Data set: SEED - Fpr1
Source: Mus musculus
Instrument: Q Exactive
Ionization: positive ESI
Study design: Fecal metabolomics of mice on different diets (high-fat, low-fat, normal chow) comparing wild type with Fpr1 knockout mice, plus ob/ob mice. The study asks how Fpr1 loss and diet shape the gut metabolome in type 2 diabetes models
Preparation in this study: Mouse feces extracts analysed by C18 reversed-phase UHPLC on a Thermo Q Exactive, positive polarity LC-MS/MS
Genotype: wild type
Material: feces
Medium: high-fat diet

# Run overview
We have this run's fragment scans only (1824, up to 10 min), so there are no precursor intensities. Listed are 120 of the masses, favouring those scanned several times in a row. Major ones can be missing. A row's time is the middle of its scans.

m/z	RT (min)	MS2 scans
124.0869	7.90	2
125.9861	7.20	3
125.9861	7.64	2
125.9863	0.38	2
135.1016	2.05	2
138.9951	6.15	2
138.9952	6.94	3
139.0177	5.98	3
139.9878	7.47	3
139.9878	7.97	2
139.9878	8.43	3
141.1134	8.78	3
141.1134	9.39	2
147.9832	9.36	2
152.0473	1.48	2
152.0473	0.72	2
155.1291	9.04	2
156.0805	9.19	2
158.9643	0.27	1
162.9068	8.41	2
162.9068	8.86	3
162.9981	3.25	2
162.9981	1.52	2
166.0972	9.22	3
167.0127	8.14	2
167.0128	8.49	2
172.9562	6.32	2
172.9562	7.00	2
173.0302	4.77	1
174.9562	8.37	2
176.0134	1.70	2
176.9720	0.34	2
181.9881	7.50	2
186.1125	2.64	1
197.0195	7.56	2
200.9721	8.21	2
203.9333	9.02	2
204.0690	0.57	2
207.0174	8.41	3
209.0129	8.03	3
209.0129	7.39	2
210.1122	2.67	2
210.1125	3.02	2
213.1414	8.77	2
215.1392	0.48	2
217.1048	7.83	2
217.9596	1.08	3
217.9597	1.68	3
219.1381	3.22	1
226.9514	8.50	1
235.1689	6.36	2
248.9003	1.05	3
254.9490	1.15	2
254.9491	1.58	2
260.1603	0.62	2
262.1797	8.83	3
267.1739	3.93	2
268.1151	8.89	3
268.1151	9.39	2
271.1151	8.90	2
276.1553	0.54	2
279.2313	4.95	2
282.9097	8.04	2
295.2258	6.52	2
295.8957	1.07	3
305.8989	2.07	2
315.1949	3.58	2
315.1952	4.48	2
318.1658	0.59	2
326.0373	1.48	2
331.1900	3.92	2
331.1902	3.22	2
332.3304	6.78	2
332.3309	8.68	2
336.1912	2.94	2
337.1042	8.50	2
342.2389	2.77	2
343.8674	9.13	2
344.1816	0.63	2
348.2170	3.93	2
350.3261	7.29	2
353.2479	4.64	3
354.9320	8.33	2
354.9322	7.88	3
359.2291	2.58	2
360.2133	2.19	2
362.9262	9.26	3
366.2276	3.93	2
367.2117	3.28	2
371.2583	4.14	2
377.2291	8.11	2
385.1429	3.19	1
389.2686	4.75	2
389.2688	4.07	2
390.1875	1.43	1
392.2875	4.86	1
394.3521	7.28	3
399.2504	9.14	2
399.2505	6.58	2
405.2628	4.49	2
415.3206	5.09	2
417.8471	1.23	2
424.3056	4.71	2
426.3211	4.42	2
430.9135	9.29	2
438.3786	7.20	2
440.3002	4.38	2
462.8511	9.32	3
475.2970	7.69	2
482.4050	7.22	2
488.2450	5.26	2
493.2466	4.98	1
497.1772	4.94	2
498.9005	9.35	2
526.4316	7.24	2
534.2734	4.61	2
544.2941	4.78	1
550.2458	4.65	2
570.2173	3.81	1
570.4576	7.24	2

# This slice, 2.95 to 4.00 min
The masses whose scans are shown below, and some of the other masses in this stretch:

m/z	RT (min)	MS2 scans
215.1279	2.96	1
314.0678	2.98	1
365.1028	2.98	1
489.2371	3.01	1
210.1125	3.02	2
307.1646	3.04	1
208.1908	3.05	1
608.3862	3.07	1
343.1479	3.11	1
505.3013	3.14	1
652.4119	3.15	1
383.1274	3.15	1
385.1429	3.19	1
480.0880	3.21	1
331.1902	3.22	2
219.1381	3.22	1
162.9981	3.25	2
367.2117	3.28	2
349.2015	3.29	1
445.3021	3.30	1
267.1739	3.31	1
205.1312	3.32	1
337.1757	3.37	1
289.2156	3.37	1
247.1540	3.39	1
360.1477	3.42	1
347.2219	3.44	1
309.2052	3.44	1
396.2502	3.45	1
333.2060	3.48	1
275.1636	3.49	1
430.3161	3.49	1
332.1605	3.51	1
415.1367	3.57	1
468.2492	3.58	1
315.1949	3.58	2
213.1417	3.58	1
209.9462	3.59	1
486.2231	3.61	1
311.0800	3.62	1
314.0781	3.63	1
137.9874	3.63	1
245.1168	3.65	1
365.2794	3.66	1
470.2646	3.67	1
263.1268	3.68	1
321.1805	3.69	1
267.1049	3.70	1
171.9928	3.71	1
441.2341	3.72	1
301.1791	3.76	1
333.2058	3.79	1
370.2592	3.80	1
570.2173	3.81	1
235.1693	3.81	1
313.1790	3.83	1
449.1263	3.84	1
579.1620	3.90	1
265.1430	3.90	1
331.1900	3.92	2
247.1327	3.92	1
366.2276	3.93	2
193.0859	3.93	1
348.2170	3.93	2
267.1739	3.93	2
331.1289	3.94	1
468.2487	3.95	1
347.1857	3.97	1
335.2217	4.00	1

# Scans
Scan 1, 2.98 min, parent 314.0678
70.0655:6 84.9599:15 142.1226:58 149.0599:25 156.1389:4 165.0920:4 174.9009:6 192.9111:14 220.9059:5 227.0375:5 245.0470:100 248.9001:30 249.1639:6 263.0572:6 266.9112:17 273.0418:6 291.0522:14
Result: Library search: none. Formula: undetermined. Low-mass fragments fit 70.0655 C4H8N+.

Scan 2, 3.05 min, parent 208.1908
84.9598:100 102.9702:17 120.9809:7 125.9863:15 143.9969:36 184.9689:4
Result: Best ion formula, uncertain: C10H26NO3+. This spectrum alone may not be enough to confirm it. Some main peaks are unassigned, so the spectrum may be mixed.

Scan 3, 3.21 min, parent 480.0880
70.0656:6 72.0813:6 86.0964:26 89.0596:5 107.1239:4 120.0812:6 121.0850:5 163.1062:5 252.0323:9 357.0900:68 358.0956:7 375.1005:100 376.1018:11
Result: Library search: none. Formula: undetermined. Low-mass fragments fit 120.0812 C8H10N+, 89.0596 C4H9O2+, 86.0964 C5H12N+, 72.0813 C4H10N+, 70.0656 C4H8N+.

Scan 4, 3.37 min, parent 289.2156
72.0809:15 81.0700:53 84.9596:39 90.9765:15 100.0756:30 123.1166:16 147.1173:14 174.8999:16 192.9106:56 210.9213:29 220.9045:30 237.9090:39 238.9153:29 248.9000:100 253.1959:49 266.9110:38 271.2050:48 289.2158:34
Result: Best ion formula, uncertain: C19H29O2+. Some main peaks are unassigned, so the spectrum may be mixed.

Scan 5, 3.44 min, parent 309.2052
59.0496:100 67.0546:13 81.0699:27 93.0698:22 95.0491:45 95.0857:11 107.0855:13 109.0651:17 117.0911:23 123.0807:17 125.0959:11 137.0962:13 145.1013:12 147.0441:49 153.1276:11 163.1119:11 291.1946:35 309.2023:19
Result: Ion formula C18H29O4+; adduct and structure open.
Assigned peaks:
- m/z 59.0496 C3H7O+
- m/z 67.0546 C5H7+
- m/z 81.0699 C6H9+
- m/z 93.0698 C7H9+
- m/z 95.0491 C6H7O+
- m/z 95.0857 C7H11+
- m/z 107.0855 C8H11+
- m/z 109.0651 C7H9O+
- m/z 117.0911 C6H13O2+
- m/z 123.0807 C8H11O+
- m/z 125.0959 C8H13O+
- m/z 137.0962 C9H13O+
- m/z 145.1013 C11H13+
- m/z 147.0441 C9H7O2+
- m/z 153.1276 C10H17O+
- m/z 163.1119 C11H15O+
- m/z 291.1946 C18H27O3+ (loss of H2O)

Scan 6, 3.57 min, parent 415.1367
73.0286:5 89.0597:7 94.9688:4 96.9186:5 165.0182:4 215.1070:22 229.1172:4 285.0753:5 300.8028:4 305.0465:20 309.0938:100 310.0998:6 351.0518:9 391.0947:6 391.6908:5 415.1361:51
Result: Best ion formula, uncertain: C20H24NaO8+.
Assigned peaks:
- m/z 73.0286 C3H5O2+
- m/z 89.0597 C4H9O2+
- m/z 165.0182 C8H5O4+
- m/z 215.1070 C14H15O2+
- m/z 285.0753 C16H13O5+
- m/z 309.0938 C13H18NaO7+
- m/z 415.1361 precursor

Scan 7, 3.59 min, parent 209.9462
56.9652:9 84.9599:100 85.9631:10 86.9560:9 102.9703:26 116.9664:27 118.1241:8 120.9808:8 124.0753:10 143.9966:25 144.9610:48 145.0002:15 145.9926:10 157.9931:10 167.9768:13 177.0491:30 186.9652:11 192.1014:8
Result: Reads as inorganic or metal-containing ion.

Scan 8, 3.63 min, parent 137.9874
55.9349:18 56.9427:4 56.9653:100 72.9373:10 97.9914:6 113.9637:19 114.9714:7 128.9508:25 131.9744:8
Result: Reads as inorganic or metal-containing ion.

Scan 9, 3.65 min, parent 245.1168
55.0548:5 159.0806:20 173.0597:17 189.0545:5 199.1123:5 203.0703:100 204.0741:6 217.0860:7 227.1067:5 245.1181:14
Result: Ion formula C15H17O3+; adduct and structure open.
Assigned peaks:
- m/z 55.0548 C4H7+
- m/z 159.0806 C11H11O+ (loss of C4H6O2)
- m/z 173.0597 C11H9O2+ (loss of C4H8O)
- m/z 189.0545 C11H9O3+ (loss of C4H8)
- m/z 199.1123 C14H15O+ (loss of CH2O2)
- m/z 203.0703 C12H11O3+ (loss of C3H6)
- m/z 217.0860 C13H13O3+ (loss of C2H4)
- m/z 227.1067 C15H15O2+ (loss of H2O)
- m/z 245.1181 precursor

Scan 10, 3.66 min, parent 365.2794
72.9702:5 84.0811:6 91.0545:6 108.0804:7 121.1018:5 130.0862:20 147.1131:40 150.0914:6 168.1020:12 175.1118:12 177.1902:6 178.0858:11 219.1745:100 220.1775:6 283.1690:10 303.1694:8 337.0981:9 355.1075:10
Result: Ion C21H37N2O3+, likely [M+H]+ of C21H36N2O3; structure open. Class: Carboxylic acids and derivatives.
Ranked candidates for C21H36N2O3 [M+H]+:
- CC(C)(C)c1cc(CNCCCCC(N)C(=O)O)cc(C(C)(C)C)c1O (in silico) 20%
- none of these 80%
Assigned peaks:
- m/z 84.0811 C5H10N+
- m/z 91.0545 C7H7+
- m/z 108.0804 C7H10N+
- m/z 121.1018 C9H13+
- m/z 130.0862 C6H12NO2+
- m/z 147.1131 C6H15N2O2+
- m/z 150.0914 C9H12NO+
- m/z 168.1020 C9H14NO2+
- m/z 175.1118 C12H15O+
- m/z 178.0858 C10H12NO2+
- m/z 219.1745 C15H23O+

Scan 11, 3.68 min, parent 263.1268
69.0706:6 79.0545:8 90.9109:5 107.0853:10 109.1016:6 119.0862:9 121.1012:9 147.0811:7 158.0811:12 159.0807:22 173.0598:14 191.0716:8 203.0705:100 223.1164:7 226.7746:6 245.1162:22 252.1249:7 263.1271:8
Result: Best ion formula, uncertain: C15H19O4+.
Assigned peaks:
- m/z 69.0706 C5H9+
- m/z 79.0545 C6H7+
- m/z 107.0853 C8H11+
- m/z 109.1016 C8H13+
- m/z 119.0862 C9H11+
- m/z 121.1012 C9H13+
- m/z 147.0811 C10H11O+
- m/z 159.0807 C11H11O+
- m/z 173.0598 C11H9O2+ (loss of C4H10O2)
- m/z 203.0705 C12H11O3+ (loss of C3H8O)
- m/z 263.1271 precursor

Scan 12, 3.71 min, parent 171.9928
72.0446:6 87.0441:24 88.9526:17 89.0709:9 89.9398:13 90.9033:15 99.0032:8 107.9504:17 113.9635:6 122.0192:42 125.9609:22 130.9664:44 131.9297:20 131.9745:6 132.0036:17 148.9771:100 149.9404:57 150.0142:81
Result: Reads as inorganic or metal-containing ion.

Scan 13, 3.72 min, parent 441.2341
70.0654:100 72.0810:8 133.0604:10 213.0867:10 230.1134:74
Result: Ion C20H33N4O7+, likely [M+H]+ of C20H32N4O7; structure open.
Assigned peaks:
- m/z 70.0654 C4H8N+
- m/z 72.0810 C4H10N+
- m/z 133.0604 C4H9N2O3+
- m/z 213.0867 C9H13N2O4+
- m/z 230.1134 C9H16N3O4+

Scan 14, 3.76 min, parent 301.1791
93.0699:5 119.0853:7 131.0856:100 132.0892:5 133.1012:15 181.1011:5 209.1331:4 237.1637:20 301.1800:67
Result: Formula only (level 4): ion C19H25O3+; adduct uncertain.
Assigned peaks:
- m/z 93.0699 C7H9+
- m/z 119.0853 C9H11+
- m/z 131.0856 C10H11+
- m/z 133.1012 C10H13+
- m/z 181.1011 C14H13+
- m/z 209.1331 C16H17+ (loss of C3H8O3)
- m/z 237.1637 C18H21+ (loss of CH2O2 + H2O)
- m/z 301.1800 precursor

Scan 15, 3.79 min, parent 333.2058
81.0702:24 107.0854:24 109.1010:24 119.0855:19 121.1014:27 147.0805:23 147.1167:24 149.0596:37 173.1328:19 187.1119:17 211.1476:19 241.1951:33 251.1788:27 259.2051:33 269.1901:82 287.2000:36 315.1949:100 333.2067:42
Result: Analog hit: 12,15-dihydroxy-7-methyl-8-oxabicyclo[11.3.0]hexadeca-2,10-dien-9-one | CC1CCCC=CC2CC(O)CC2C(O)C=CC(=O)O1 | [M+H-H2O]+ | delta +70.0419 | +C4H6O. 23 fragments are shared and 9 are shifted. Ion formula C20H29O4+. The link is tentative.
Assigned peaks:
- m/z 81.0702 C6H9+
- m/z 107.0854 C8H11+
- m/z 109.1010 C8H13+
- m/z 119.0855 C9H11+
- m/z 121.1014 C9H13+
- m/z 147.0805 C10H11O+
- m/z 147.1167 C11H15+
- m/z 149.0596 C9H9O2+
- m/z 173.1328 C13H17+
- m/z 187.1119 C13H15O+
- m/z 259.2051 C18H27O+ (loss of C2H2O3)
- m/z 269.1901 C19H25O+ (loss of CH2O2 + H2O)
- m/z 287.2000 C19H27O2+ (loss of CH2O2)
- m/z 315.1949 C20H27O3+ (loss of H2O)
- m/z 333.2067 precursor

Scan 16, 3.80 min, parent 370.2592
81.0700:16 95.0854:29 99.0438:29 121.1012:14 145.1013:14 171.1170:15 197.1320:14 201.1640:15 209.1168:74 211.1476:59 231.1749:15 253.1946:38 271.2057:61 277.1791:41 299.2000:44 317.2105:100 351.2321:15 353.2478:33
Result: Ion C20H36NO5+, likely [M+NH4]+ of C20H32O5; structure open.
Assigned peaks:
- m/z 81.0700 C6H9+
- m/z 95.0854 C7H11+
- m/z 99.0438 C5H7O2+
- m/z 121.1012 C9H13+
- m/z 145.1013 C11H13+
- m/z 171.1170 C13H15+
- m/z 197.1320 C15H17+
- m/z 201.1640 C15H21+
- m/z 209.1168 C12H17O3+
- m/z 253.1946 C19H25+
- m/z 271.2057 C19H27O+
- m/z 277.1791 C17H25O3+
- m/z 299.2000 C20H27O2+
- m/z 317.2105 C20H29O3+ (loss of 2 H2O + NH3)

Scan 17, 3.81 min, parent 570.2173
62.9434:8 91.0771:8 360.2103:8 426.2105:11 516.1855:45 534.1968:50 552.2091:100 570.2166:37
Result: C26H36NO13+ fits the precursor's mass; [M+H]+ of C26H35NO13. Structure not assigned.
Assigned peaks:
- m/z 516.1855 C26H30NO10+ (loss of 3 H2O)
- m/z 534.1968 C26H32NO11+ (loss of 2 H2O)
- m/z 552.2091 C26H34NO12+ (loss of H2O)
- m/z 570.2166 precursor

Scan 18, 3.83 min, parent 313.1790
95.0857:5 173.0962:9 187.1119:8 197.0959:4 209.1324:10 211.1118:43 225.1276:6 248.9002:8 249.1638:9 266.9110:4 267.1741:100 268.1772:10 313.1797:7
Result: Ion formula C20H25O3+; adduct and structure open.
Assigned peaks:
- m/z 95.0857 C7H11+
- m/z 173.0962 C12H13O+
- m/z 187.1119 C13H15O+
- m/z 197.0959 C14H13O+
- m/z 209.1324 C16H17+
- m/z 211.1118 C15H15O+
- m/z 225.1276 C16H17O+ (loss of C4H8O2)
- m/z 249.1638 C19H21+ (loss of CH2O2 + H2O)
- m/z 267.1741 C19H23O+ (loss of CH2O2)
- m/z 313.1797 precursor

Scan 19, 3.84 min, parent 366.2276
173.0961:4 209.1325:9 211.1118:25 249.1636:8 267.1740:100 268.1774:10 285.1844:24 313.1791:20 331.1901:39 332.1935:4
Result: Ion C20H32NO5+, likely [M+NH4]+ of C20H28O5; structure open. Class: Prenol lipids.
Assigned peaks:
- m/z 173.0961 C12H13O+
- m/z 249.1636 C19H21+
- m/z 267.1740 C19H23O+
- m/z 285.1844 C19H25O2+
- m/z 313.1791 C20H25O3+ (loss of 2 H2O + NH3)
- m/z 331.1901 C20H27O4+ (loss of H2O + NH3)

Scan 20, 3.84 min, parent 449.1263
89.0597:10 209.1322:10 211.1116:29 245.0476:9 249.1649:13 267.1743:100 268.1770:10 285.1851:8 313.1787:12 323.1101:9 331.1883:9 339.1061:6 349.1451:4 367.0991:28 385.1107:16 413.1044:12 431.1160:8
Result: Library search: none. Tentative formulas, best first: C22H25O8S+ 0.40. Neutral losses: 2 H2O to 413.1044, CH2O2 + H2O to 385.1107. Low-mass fragments fit 89.0597 C4H9O2+.

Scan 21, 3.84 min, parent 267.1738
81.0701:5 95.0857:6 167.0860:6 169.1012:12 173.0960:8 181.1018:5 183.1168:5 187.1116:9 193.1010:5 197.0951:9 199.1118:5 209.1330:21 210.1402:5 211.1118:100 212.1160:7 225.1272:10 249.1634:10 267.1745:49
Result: Ion formula C19H23O+; adduct and structure open.
Assigned peaks:
- m/z 81.0701 C6H9+
- m/z 95.0857 C7H11+
- m/z 167.0860 C13H11+
- m/z 169.1012 C13H13+ (loss of C6H10O)
- m/z 173.0960 C12H13O+ (loss of C7H10)
- m/z 181.1018 C14H13+ (loss of C5H10O)
- m/z 183.1168 C14H15+ (loss of C5H8O)
- m/z 187.1116 C13H15O+ (loss of C6H8)
- m/z 193.1010 C15H13+ (loss of C4H10O)
- m/z 199.1118 C14H15O+ (loss of C5H8)
- m/z 209.1330 C16H17+ (loss of C3H6O)
- m/z 211.1118 C15H15O+ (loss of C4H8)
- m/z 225.1272 C16H17O+ (loss of C3H6)
- m/z 249.1634 C19H21+ (loss of H2O)
- m/z 267.1745 precursor

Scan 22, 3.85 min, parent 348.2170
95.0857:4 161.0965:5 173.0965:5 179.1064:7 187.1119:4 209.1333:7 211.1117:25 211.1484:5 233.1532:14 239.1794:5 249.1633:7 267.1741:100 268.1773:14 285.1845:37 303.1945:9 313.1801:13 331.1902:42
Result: Ion C20H30NO4+, likely [M+NH4]+ of C20H26O4; structure open.
Ranked candidates for C20H26O4 [M+NH4]+:
- C=C(CO)c1ccc2c(c1)C(O)CC1C(C)(C(=O)O)CCCC21C 7%
- 15-Hydroxy-7-oxodehydroabietic acid, CC(C)(O)c1ccc2c(c1)C(=O)CC1C(C)(C(=O)O)CCCC21C 3%
- none of these 90%
Assigned peaks:
- m/z 95.0857 C7H11+
- m/z 161.0965 C11H13O+
- m/z 173.0965 C12H13O+
- m/z 179.1064 C11H15O2+
- m/z 187.1119 C13H15O+
- m/z 211.1484 C16H19+
- m/z 233.1532 C15H21O2+
- m/z 239.1794 C18H23+
- m/z 249.1633 C19H21+
- m/z 267.1741 C19H23O+
- m/z 285.1845 C19H25O2+ (loss of CH5NO2)
- m/z 303.1945 C19H27O3+ (loss of CH3NO)
- m/z 313.1801 C20H25O3+ (loss of H2O + NH3)
- m/z 331.1902 C20H27O4+ (loss of NH3)

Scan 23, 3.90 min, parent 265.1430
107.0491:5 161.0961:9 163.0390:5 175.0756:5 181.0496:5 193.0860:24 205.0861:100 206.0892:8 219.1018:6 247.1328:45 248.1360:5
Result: Ion formula C15H21O4+; adduct and structure open.
Assigned peaks:
- m/z 107.0491 C7H7O+
- m/z 161.0961 C11H13O+
- m/z 163.0390 C9H7O3+
- m/z 175.0756 C11H11O2+ (loss of C4H10O2)
- m/z 181.0496 C9H9O4+ (loss of C6H12)
- m/z 193.0860 C11H13O3+ (loss of C4H8O)
- m/z 205.0861 C12H13O3+ (loss of C3H8O)
- m/z 219.1018 C13H15O3+ (loss of C2H6O)
- m/z 247.1328 C15H19O3+ (loss of H2O)

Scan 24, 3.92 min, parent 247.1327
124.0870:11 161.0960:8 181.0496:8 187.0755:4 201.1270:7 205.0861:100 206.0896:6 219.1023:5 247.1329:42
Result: Ion formula C15H19O3+; adduct and structure open.
Assigned peaks:
- m/z 161.0960 C11H13O+ (loss of C4H6O2)
- m/z 187.0755 C12H11O2+ (loss of C3H8O)
- m/z 201.1270 C14H17O+ (loss of CH2O2)
- m/z 205.0861 C12H13O3+ (loss of C3H6)
- m/z 219.1023 C13H15O3+ (loss of C2H4)
- m/z 247.1329 precursor

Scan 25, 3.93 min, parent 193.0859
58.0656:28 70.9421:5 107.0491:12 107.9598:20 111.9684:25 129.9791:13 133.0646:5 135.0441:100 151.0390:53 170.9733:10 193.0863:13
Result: Ion formula C11H13O3+; adduct and structure open. This ion alone may not settle the call.
Assigned peaks:
- m/z 107.0491 C7H7O+ (loss of C4H6O2)
- m/z 133.0646 C9H9O+ (loss of C2H4O2)
- m/z 135.0441 C8H7O2+ (loss of C3H6O)
- m/z 151.0390 C8H7O3+ (loss of C3H6)
- m/z 193.0863 precursor

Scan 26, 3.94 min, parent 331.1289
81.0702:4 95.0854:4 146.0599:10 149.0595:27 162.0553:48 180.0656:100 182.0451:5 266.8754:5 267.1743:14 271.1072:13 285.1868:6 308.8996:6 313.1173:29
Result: Ion C17H19N2O5+, likely [M+H]+ of C17H18N2O5; structure open.
Assigned peaks:
- m/z 81.0702 C6H9+
- m/z 95.0854 C7H11+
- m/z 146.0599 C9H8NO+
- m/z 149.0595 C9H9O2+
- m/z 162.0553 C9H8NO2+
- m/z 180.0656 C9H10NO3+
- m/z 182.0451 C8H8NO4+
- m/z 271.1072 C15H15N2O3+ (loss of C2H4O2)
- m/z 313.1173 C17H17N2O4+ (loss of H2O)

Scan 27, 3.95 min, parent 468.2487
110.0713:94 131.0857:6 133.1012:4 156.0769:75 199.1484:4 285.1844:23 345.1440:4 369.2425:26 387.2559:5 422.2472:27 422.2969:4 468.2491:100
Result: Ion C26H34N3O5+, likely [M+H]+ of C26H33N3O5; structure open.
Assigned peaks:
- m/z 110.0713 C5H8N3+
- m/z 131.0857 C10H11+
- m/z 133.1012 C10H13+
- m/z 156.0769 C6H10N3O2+
- m/z 199.1484 C15H19+
- m/z 285.1844 C19H25O2+
- m/z 345.1440 C18H21N2O5+
- m/z 369.2425 C24H33O3+ (loss of C2HN3O2)
- m/z 468.2491 precursor

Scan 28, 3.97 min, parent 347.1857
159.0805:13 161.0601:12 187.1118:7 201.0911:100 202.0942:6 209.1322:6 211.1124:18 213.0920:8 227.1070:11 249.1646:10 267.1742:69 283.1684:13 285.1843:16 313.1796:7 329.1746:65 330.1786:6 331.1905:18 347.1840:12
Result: Ion formula C20H27O5+; adduct and structure open.
Assigned peaks:
- m/z 159.0805 C11H11O+
- m/z 161.0601 C10H9O2+
- m/z 187.1118 C13H15O+
- m/z 201.0911 C13H13O2+
- m/z 209.1322 C16H17+
- m/z 211.1124 C15H15O+
- m/z 213.0920 C14H13O2+
- m/z 227.1070 C15H15O2+
- m/z 249.1646 C19H21+
- m/z 267.1742 C19H23O+ (loss of CH4O4)
- m/z 283.1684 C19H23O2+ (loss of CH2O2 + H2O)
- m/z 285.1843 C19H25O2+ (loss of CH2O3)
- m/z 329.1746 C20H25O4+ (loss of H2O)
- m/z 347.1840 precursor

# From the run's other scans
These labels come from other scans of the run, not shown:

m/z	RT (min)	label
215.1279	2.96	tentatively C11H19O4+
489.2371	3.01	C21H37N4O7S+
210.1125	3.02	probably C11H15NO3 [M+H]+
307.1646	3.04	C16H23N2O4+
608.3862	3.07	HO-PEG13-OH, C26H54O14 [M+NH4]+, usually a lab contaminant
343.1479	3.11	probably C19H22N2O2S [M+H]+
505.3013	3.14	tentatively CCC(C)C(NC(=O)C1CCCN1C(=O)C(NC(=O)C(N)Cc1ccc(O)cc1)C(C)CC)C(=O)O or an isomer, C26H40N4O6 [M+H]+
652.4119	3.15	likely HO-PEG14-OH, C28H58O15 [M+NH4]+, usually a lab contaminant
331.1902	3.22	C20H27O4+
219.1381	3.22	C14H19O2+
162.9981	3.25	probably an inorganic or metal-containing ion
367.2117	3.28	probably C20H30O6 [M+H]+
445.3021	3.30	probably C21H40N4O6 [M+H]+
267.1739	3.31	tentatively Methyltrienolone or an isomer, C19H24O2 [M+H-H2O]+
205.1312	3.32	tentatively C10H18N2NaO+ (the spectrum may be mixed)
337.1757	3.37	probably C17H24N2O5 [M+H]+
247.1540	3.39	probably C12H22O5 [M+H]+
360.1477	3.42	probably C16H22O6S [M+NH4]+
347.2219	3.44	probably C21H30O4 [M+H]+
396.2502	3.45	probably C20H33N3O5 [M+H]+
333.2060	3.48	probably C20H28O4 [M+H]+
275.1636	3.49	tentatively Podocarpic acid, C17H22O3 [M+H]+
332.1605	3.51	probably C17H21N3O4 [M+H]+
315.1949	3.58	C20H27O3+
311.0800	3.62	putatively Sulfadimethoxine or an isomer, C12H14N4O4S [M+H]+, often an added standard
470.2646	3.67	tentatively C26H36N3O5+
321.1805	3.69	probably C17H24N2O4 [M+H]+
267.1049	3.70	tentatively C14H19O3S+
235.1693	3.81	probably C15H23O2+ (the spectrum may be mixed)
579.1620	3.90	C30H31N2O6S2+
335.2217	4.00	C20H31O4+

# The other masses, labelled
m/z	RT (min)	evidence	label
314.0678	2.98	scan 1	unassigned
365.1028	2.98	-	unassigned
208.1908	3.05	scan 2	tentatively C10H26NO3+ (the spectrum may be mixed)
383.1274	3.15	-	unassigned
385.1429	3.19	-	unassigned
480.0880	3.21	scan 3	unassigned
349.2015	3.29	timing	probably [M+H-H2O]+ of the molecule that gives 367.2117 (C20H30O6)
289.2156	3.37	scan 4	tentatively C19H29O2+ (the spectrum may be mixed)
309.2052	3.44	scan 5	C18H29O4+
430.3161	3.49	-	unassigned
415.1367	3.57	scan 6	tentatively C20H24NaO8+
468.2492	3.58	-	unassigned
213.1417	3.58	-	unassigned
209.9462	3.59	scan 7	probably an inorganic or metal-containing ion
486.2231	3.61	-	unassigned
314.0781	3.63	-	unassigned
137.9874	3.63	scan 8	probably an inorganic or metal-containing ion
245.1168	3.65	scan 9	C15H17O3+
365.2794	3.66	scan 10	probably C21H36N2O3 [M+H]+
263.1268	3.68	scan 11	tentatively C15H19O4+
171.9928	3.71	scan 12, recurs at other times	probably an inorganic or metal-containing ion (perhaps background, or a peak's tail)
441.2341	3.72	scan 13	probably C20H32N4O7 [M+H]+
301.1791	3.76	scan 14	C19H25O3+
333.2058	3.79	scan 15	C20H29O4+
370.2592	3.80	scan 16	probably C20H32O5 [M+NH4]+
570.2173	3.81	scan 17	probably C26H35NO13 [M+H]+
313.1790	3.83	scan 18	C20H25O3+
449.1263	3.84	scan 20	unassigned
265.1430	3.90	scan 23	C15H21O4+
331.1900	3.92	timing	probably [M+H-H2O]+ of the molecule that gives 366.2276 (C20H28O5)
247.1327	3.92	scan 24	C15H19O3+
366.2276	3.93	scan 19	probably C20H28O5 [M+NH4]+
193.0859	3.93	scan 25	probably C11H13O3+
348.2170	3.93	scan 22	probably C20H26O4 [M+NH4]+
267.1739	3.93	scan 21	C19H23O+
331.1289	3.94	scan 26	probably C17H18N2O5 [M+H]+
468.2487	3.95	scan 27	probably C26H33N3O5 [M+H]+
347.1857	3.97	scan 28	C20H27O5+

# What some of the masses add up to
- At 3.28 min, 2 masses probably come from one molecule, C20H30O6: 367.2117 [M+H]+ and 349.2015 [M+H-H2O]+.
- At 3.93 min, 2 masses probably come from one molecule, C20H28O5: 366.2276 [M+NH4]+ and 331.1900 [M+H-H2O]+.